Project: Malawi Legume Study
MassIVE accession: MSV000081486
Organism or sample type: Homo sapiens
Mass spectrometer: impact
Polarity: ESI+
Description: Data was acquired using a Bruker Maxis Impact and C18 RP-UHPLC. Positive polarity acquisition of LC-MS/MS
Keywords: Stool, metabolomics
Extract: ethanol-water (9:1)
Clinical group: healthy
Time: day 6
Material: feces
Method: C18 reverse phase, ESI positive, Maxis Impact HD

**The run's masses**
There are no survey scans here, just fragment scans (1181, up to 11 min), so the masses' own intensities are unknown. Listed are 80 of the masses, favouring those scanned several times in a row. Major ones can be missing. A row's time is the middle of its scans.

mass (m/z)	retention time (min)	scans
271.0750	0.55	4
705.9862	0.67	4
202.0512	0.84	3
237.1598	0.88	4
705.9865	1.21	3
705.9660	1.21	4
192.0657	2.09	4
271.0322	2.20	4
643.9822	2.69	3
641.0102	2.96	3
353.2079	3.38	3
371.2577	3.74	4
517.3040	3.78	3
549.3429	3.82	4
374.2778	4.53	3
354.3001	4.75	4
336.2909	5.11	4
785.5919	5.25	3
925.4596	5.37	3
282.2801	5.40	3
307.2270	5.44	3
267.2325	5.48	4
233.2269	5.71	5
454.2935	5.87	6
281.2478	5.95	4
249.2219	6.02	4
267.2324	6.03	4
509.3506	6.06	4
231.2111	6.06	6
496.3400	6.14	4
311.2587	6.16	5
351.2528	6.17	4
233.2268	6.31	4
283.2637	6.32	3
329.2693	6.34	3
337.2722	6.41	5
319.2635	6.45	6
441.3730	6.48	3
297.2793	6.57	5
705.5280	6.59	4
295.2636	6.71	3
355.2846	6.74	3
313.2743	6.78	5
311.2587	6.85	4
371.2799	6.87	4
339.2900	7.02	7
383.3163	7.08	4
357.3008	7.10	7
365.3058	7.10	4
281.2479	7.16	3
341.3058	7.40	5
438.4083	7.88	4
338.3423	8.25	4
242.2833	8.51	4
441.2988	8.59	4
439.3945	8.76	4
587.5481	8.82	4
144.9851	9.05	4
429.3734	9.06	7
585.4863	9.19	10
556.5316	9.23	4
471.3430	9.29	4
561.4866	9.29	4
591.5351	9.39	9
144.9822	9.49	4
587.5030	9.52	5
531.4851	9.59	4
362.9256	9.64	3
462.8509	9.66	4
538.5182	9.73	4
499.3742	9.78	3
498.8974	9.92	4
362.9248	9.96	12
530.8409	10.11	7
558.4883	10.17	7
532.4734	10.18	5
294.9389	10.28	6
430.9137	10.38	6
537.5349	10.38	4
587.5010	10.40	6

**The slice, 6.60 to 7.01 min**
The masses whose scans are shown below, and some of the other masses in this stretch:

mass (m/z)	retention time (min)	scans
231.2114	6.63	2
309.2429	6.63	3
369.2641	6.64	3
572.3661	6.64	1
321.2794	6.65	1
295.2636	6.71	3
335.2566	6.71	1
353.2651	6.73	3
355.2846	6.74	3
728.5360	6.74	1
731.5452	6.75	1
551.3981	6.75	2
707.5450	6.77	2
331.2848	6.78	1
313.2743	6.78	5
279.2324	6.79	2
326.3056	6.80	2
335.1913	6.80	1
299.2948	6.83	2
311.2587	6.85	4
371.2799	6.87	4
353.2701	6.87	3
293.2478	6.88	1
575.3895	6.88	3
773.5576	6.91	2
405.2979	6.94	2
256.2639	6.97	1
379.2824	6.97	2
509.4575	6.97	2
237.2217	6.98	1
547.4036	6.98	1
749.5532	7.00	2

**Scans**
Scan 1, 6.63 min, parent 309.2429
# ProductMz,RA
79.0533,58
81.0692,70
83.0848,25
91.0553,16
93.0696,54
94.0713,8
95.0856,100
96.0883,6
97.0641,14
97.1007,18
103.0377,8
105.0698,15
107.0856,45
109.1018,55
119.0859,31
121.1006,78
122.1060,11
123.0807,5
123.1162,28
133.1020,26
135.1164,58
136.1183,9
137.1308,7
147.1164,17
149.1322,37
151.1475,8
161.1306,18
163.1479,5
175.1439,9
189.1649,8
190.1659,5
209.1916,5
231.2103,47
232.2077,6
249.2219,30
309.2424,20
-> Composition C19H33O3+; not identified further. (p = 1.00).
Peak formulas, by exact mass:
- 309.2424 C19H33O3+ (precursor)
- 249.2219 C17H29O+ (loss of C2H4O2)
- 231.2103 C17H27+ (loss of C2H6O3)
- 189.1649 C14H21+ (loss of C5H12O3)
- 163.1479 C12H19+ (loss of C7H14O3)
- 151.1475 C11H19+ (loss of C8H14O3)
- 149.1322 C11H17+ (loss of C8H16O3)
- 147.1164 C11H15+ (loss of C8H18O3)
- 135.1164 C10H15+ (loss of C9H18O3)
- 133.1020 C10H13+ (loss of C9H20O3)
- 123.1162 C9H15+ (loss of C10H18O3)
- 123.0807 C8H11O+ (loss of C11H22O2)
- 121.1006 C9H13+ (loss of C10H20O3)
- 119.0859 C9H11+ (loss of C10H22O3)
- 109.1018 C8H13+
- 107.0856 C8H11+
- 105.0698 C8H9+
- 103.0377 C4H7O3+
- 97.1007 C7H13+
- 97.0641 C6H9O+
- 95.0856 C7H11+
- 93.0696 C7H9+
- 91.0553 C7H7+
- 83.0848 C6H11+
- 81.0692 C6H9+
- 79.0533 C6H7+

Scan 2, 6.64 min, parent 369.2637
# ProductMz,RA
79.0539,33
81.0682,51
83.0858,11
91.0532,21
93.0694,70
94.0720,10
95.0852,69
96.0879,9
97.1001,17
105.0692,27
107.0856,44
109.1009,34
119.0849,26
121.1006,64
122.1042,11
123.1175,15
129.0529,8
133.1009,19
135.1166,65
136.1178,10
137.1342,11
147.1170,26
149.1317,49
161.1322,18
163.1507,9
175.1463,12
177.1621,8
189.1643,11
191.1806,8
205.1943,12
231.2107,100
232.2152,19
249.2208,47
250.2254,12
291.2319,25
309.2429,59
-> Likely formula C21H36O5 ([M+H]+, ion C21H37O5+). (p = 0.77).
Peak formulas, by exact mass:
- 309.2429 C19H33O3+ (loss of C2H4O2)
- 291.2319 C19H31O2+ (loss of C2H6O3)
- 249.2208 C17H29O+ (loss of C4H8O4)
- 231.2107 C17H27+ (loss of C4H10O5)
- 205.1943 C15H25+ (loss of C6H12O5)
- 191.1806 C14H23+ (loss of C7H14O5)
- 189.1643 C14H21+ (loss of C7H16O5)
- 177.1621 C13H21+ (loss of C8H16O5)
- 161.1322 C12H17+
- 149.1317 C11H17+
- 147.1170 C11H15+
- 135.1166 C10H15+
- 133.1009 C10H13+
- 123.1175 C9H15+
- 121.1006 C9H13+
- 119.0849 C9H11+
- 109.1009 C8H13+
- 107.0856 C8H11+
- 105.0692 C8H9+
- 97.1001 C7H13+
- 95.0852 C7H11+
- 93.0694 C7H9+
- 91.0532 C7H7+
- 83.0858 C6H11+
- 79.0539 C6H7+
Candidates for C21H36O5 [M+H]+, with the chance of each:
- 1,4r-diacetoxy-2r-hydroxy-n-heptadec-16-yne, C#CCCCCCCCCCCCC(CC(O)COC(C)=O)OC(C)=O (14%)
- other (86%)

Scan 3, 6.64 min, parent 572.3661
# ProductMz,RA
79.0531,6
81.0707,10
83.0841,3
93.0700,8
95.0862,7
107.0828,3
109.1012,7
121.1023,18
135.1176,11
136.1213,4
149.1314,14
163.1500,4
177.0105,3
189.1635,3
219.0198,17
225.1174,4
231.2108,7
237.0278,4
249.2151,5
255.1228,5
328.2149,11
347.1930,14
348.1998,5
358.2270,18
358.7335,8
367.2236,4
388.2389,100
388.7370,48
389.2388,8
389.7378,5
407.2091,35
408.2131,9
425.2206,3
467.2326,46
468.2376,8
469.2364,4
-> Small ions: 135.1176 C10H15+, 109.1012 C8H13+, 95.0862 C7H11+, 93.0700 C7H9+, 81.0707 C6H9+.

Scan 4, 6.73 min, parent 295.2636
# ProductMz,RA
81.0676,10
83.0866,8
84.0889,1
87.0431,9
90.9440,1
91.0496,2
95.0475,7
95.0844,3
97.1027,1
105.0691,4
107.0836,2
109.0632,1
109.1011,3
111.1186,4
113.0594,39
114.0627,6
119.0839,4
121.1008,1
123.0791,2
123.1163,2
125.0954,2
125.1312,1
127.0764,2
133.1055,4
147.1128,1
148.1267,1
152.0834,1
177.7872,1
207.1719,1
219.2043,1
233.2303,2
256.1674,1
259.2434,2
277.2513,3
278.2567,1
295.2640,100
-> Composition C19H35O2+; not identified further. (p = 1.00).
Peak formulas, by exact mass:
- 295.2640 C19H35O2+ (precursor)
- 277.2513 C19H33O+ (loss of H2O)
- 259.2434 C19H31+ (loss of 2 H2O)
- 127.0764 C7H11O2+ (loss of C12H24)
- 125.0954 C8H13O+ (loss of C11H22O)
- 123.1163 C9H15+ (loss of C10H20O2)
- 113.0594 C6H9O2+ (loss of C13H26)
- 109.1011 C8H13+ (loss of C11H22O2)
- 105.0691 C8H9+
- 95.0844 C7H11+
- 87.0431 C4H7O2+
- 83.0866 C6H11+

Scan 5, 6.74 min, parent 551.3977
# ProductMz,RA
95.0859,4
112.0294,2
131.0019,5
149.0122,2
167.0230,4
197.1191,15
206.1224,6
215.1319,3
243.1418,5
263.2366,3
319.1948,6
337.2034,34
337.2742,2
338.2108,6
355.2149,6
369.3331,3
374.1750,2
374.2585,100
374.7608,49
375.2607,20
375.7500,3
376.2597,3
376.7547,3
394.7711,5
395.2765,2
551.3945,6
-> Ion formula probably C31H56N2O4P+. This ion alone may not settle the call. (p = 0.75).
Peak formulas, by exact mass:
- 551.3945 C31H56N2O4P+ (precursor)
- 355.2149 C18H32N2O3P+ (loss of C13H24O)
- 95.0859 C7H11+

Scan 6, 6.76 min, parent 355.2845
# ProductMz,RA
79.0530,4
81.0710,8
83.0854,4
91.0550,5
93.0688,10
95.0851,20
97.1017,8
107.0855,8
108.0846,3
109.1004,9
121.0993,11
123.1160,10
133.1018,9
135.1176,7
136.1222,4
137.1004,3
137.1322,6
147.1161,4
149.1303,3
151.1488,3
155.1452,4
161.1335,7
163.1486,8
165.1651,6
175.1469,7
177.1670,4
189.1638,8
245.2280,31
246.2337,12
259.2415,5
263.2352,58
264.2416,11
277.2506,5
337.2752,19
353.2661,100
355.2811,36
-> Composition C21H39O4+; not identified further. (p = 1.00). Class: Fatty Acyls.
Peak formulas, by exact mass:
- 355.2811 C21H39O4+ (precursor)
- 337.2752 C21H37O3+ (loss of H2O)
- 277.2506 C19H33O+ (loss of C2H6O3)
- 263.2352 C18H31O+ (loss of C3H8O3)
- 259.2415 C19H31+
- 245.2280 C18H29+
- 189.1638 C14H21+
- 175.1469 C13H19+
- 163.1486 C12H19+ (loss of C9H20O4)
- 161.1335 C12H17+
- 147.1161 C11H15+
- 137.1322 C10H17+
- 135.1176 C10H15+
- 133.1018 C10H13+
- 123.1160 C9H15+
- 109.1004 C8H13+
- 107.0855 C8H11+
- 97.1017 C7H13+
- 95.0851 C7H11+
- 93.0688 C7H9+
- 91.0550 C7H7+
- 81.0710 C6H9+
- 79.0530 C6H7+

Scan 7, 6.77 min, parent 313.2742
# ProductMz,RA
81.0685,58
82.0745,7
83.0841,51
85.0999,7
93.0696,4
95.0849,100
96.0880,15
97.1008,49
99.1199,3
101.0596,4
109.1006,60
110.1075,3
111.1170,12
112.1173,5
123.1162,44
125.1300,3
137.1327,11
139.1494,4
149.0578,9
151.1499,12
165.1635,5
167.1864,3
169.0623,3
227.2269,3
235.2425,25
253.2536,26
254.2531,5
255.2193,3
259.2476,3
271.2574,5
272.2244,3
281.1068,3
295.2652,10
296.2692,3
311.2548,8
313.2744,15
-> Composition C19H37O3+; not identified further. (p = 1.00). Class: Fatty Acyls.
Peak formulas, by exact mass:
- 313.2744 C19H37O3+ (precursor)
- 253.2536 C17H33O+ (loss of C2H4O2)
- 235.2425 C17H31+ (loss of C2H6O3)
- 165.1635 C12H21+ (loss of C7H16O3)
- 137.1327 C10H17+ (loss of C9H20O3)
- 123.1162 C9H15+ (loss of C10H22O3)
- 111.1170 C8H15+
- 109.1006 C8H13+
- 101.0596 C5H9O2+
- 97.1008 C7H13+
- 95.0849 C7H11+
- 93.0696 C7H9+
- 85.0999 C6H13+
- 81.0685 C6H9+

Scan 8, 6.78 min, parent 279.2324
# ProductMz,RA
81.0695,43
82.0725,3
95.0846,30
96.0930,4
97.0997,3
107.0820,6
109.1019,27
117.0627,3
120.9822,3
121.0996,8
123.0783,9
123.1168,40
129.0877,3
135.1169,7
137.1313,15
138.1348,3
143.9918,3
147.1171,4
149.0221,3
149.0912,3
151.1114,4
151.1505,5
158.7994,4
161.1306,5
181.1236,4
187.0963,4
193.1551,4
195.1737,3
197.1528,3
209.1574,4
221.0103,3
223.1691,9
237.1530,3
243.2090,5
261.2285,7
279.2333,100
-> Likely the lipid FA 18:3 (C18H30O2, [M+H]+). (p = 0.77).
Peak formulas, by exact mass:
- 279.2333 C18H31O2+ (precursor)
- 243.2090 C18H27+ (loss of 2 H2O)
- 223.1691 C14H23O2+ (loss of C4H8)
- 197.1528 C12H21O2+ (loss of C6H10)
- 195.1737 C13H23O+ (loss of C5H8O)
- 151.1114 C10H15O+ (loss of C8H16O)
- 147.1171 C11H15+ (loss of C7H16O2)
- 137.1313 C10H17+ (loss of C8H14O2)
- 135.1169 C10H15+ (loss of C8H16O2)
- 123.1168 C9H15+ (loss of C9H16O2)
- 109.1019 C8H13+ (loss of C10H18O2)
- 95.0846 C7H11+ (loss of C11H20O2)
- 81.0695 C6H9+ (loss of C12H22O2)

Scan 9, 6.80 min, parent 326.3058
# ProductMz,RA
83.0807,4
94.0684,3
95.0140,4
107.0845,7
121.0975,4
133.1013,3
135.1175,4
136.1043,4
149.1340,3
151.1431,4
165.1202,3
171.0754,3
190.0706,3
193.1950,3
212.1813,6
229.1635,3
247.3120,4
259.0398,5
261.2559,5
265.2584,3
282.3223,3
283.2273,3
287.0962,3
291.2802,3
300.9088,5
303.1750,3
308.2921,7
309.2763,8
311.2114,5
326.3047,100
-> Likely formula C20H39NO2 ([M+H]+, ion C20H40NO2+).

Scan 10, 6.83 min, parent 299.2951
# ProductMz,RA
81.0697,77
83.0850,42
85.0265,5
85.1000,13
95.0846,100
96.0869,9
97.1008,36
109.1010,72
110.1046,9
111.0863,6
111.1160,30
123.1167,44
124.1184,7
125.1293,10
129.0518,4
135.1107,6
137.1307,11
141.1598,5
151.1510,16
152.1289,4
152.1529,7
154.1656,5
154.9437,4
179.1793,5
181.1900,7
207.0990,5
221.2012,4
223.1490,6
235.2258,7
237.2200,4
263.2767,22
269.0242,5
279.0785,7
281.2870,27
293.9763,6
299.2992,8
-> Composition C19H39O2+; not identified further. (p = 1.00).
Peak formulas, by exact mass:
- 237.2200 C16H29O+
- 123.1167 C9H15+
- 111.1160 C8H15+ (loss of C11H24O2)
- 109.1010 C8H13+
- 97.1008 C7H13+
- 95.0846 C7H11+
- 85.1000 C6H13+
- 83.0850 C6H11+
- 81.0697 C6H9+

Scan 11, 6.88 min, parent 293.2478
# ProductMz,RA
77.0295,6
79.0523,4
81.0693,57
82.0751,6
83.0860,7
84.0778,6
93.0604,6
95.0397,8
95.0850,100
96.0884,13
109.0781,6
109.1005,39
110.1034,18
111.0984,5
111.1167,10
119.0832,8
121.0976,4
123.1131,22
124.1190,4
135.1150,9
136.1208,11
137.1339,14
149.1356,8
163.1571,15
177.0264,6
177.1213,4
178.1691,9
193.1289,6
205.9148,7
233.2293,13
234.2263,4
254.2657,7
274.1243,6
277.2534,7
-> A weak lead: FA 19:3, C19H32O2, [M+H]+. (p = 0.58).
Peak formulas, by exact mass:
- 111.1167 C8H15+ (loss of C11H18O2)
- 109.1005 C8H13+ (loss of C11H20O2)
- 95.0850 C7H11+ (loss of C12H22O2)
- 83.0860 C6H11+
- 81.0693 C6H9+

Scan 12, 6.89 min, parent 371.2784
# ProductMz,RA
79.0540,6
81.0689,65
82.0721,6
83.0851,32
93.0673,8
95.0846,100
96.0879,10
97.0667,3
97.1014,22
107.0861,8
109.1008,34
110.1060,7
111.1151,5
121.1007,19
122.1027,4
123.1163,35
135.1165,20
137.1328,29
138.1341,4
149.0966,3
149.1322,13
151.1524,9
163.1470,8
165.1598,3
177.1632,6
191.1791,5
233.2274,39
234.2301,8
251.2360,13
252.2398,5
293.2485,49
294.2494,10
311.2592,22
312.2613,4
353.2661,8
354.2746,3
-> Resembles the [M+H]+ spectrum of Avocadene 2-acetate (C=CCCCCCCCCCCCC(O)CC(CO)OC(C)=O, m/z 329.2686); the precursor differs by +C2H2O. That gives C21H38O5 ([M+H]+). Reads as an acetyl group added. Treat the relationship as a lead only.
Peak formulas, by exact mass:
- 311.2592 C19H35O3+ (loss of C2H4O2)
- 293.2485 C19H33O2+ (loss of C2H6O3)
- 251.2360 C17H31O+ (loss of C4H8O4)
- 233.2274 C17H29+ (loss of C4H10O5)
- 191.1791 C14H23+ (loss of C7H16O5)
- 177.1632 C13H21+ (loss of C8H18O5)
- 163.1470 C12H19+
- 149.1322 C11H17+
- 149.0966 C10H13O+
- 137.1328 C10H17+
- 135.1165 C10H15+
- 123.1163 C9H15+
- 121.1007 C9H13+
- 109.1008 C8H13+
- 107.0861 C8H11+
- 97.1014 C7H13+
- 95.0846 C7H11+
- 83.0851 C6H11+
- 81.0689 C6H9+
- 79.0540 C6H7+

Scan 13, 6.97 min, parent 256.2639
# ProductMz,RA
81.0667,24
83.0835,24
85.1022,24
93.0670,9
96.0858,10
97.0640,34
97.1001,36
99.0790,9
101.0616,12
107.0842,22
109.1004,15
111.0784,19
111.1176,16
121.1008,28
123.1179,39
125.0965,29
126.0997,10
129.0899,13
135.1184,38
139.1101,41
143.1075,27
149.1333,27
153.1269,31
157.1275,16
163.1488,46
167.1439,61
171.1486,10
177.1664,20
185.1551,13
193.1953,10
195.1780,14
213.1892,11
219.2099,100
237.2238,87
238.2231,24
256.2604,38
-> Composition C16H34NO+; not identified further. This scan alone may not settle the call. Much of the strong signal is not assigned to this ion.

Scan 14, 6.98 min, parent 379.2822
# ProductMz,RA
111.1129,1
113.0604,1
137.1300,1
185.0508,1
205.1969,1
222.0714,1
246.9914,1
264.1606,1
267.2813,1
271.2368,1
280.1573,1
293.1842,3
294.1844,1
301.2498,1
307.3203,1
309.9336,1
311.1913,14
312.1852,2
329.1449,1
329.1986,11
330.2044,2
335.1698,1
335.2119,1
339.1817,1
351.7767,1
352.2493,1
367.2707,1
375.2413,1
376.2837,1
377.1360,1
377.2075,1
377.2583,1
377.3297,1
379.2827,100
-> Ion formula probably C23H39O4+. This scan alone may not settle the call.

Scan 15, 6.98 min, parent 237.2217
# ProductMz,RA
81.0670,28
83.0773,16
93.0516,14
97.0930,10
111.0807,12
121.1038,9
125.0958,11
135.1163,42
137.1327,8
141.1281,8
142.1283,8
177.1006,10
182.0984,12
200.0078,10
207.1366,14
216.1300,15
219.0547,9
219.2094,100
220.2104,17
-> Neutral losses: H2O to 219.2094. Ranked ion formulas (unconfirmed): C16H29O+ 0.91. Under C16H29O+: fragments: 219.2094 C16H27+, 141.1281 C9H17O+, 137.1327 C10H17+, 135.1163 C10H15+, 125.0958 C8H13O+, 111.0807 C7H11O+.

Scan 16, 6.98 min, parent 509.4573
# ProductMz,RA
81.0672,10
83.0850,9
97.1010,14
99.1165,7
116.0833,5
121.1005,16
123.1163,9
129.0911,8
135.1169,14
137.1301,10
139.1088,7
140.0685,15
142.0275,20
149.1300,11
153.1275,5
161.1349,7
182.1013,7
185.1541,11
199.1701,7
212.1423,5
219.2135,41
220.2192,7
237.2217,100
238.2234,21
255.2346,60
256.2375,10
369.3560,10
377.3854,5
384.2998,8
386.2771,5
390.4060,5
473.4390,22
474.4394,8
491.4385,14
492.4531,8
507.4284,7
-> Composition C32H61O4+; not identified further. This scan alone may not settle the call.

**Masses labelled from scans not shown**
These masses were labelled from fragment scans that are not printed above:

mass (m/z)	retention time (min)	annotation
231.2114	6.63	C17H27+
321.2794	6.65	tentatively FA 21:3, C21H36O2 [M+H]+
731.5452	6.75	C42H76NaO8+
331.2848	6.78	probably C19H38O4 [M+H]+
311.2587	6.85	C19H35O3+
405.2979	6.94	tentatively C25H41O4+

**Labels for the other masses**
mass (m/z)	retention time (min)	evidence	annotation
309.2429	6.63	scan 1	C19H33O3+
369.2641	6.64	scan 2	probably C21H36O5 [M+H]+
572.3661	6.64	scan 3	not assigned
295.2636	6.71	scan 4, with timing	probably [M+H-2H2O]+ of the molecule that gives 331.2848 (C19H38O4)
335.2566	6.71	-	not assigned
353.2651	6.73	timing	probably [M+Na]+ of the molecule that gives 331.2848 (C19H38O4)
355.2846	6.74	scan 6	C21H39O4+
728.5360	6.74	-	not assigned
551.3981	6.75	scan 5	tentatively C31H56N2O4P+
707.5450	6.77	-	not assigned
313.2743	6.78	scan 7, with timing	probably [M+H-H2O]+ of the molecule that gives 331.2848 (C19H38O4)
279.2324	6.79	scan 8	likely FA 18:3, C18H30O2 [M+H]+
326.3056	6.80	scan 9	probably C20H39NO2 [M+H]+
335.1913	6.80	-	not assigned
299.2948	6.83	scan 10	C19H39O2+
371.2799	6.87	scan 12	probably C21H38O5 [M+H]+
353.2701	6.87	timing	probably [M+H-H2O]+ of the molecule that gives 371.2799 (C21H38O5)
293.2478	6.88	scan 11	tentatively FA 19:3, C19H32O2 [M+H]+
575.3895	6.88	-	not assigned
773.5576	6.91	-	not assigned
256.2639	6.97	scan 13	probably C16H34NO+ (the spectrum may be mixed)
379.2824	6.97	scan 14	tentatively C23H39O4+
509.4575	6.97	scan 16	probably C32H61O4+
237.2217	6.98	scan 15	not assigned
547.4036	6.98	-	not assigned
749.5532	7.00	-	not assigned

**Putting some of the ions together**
- At 6.78 min, 4 masses probably come from one molecule, C19H38O4: 331.2848 [M+H]+, 353.2651 [M+Na]+, 313.2743 [M+H-H2O]+ and 295.2636 [M+H-2H2O]+.
- At 6.87 min, 2 masses probably come from one molecule, C21H38O5: 371.2799 [M+H]+ and 353.2701 [M+H-H2O]+.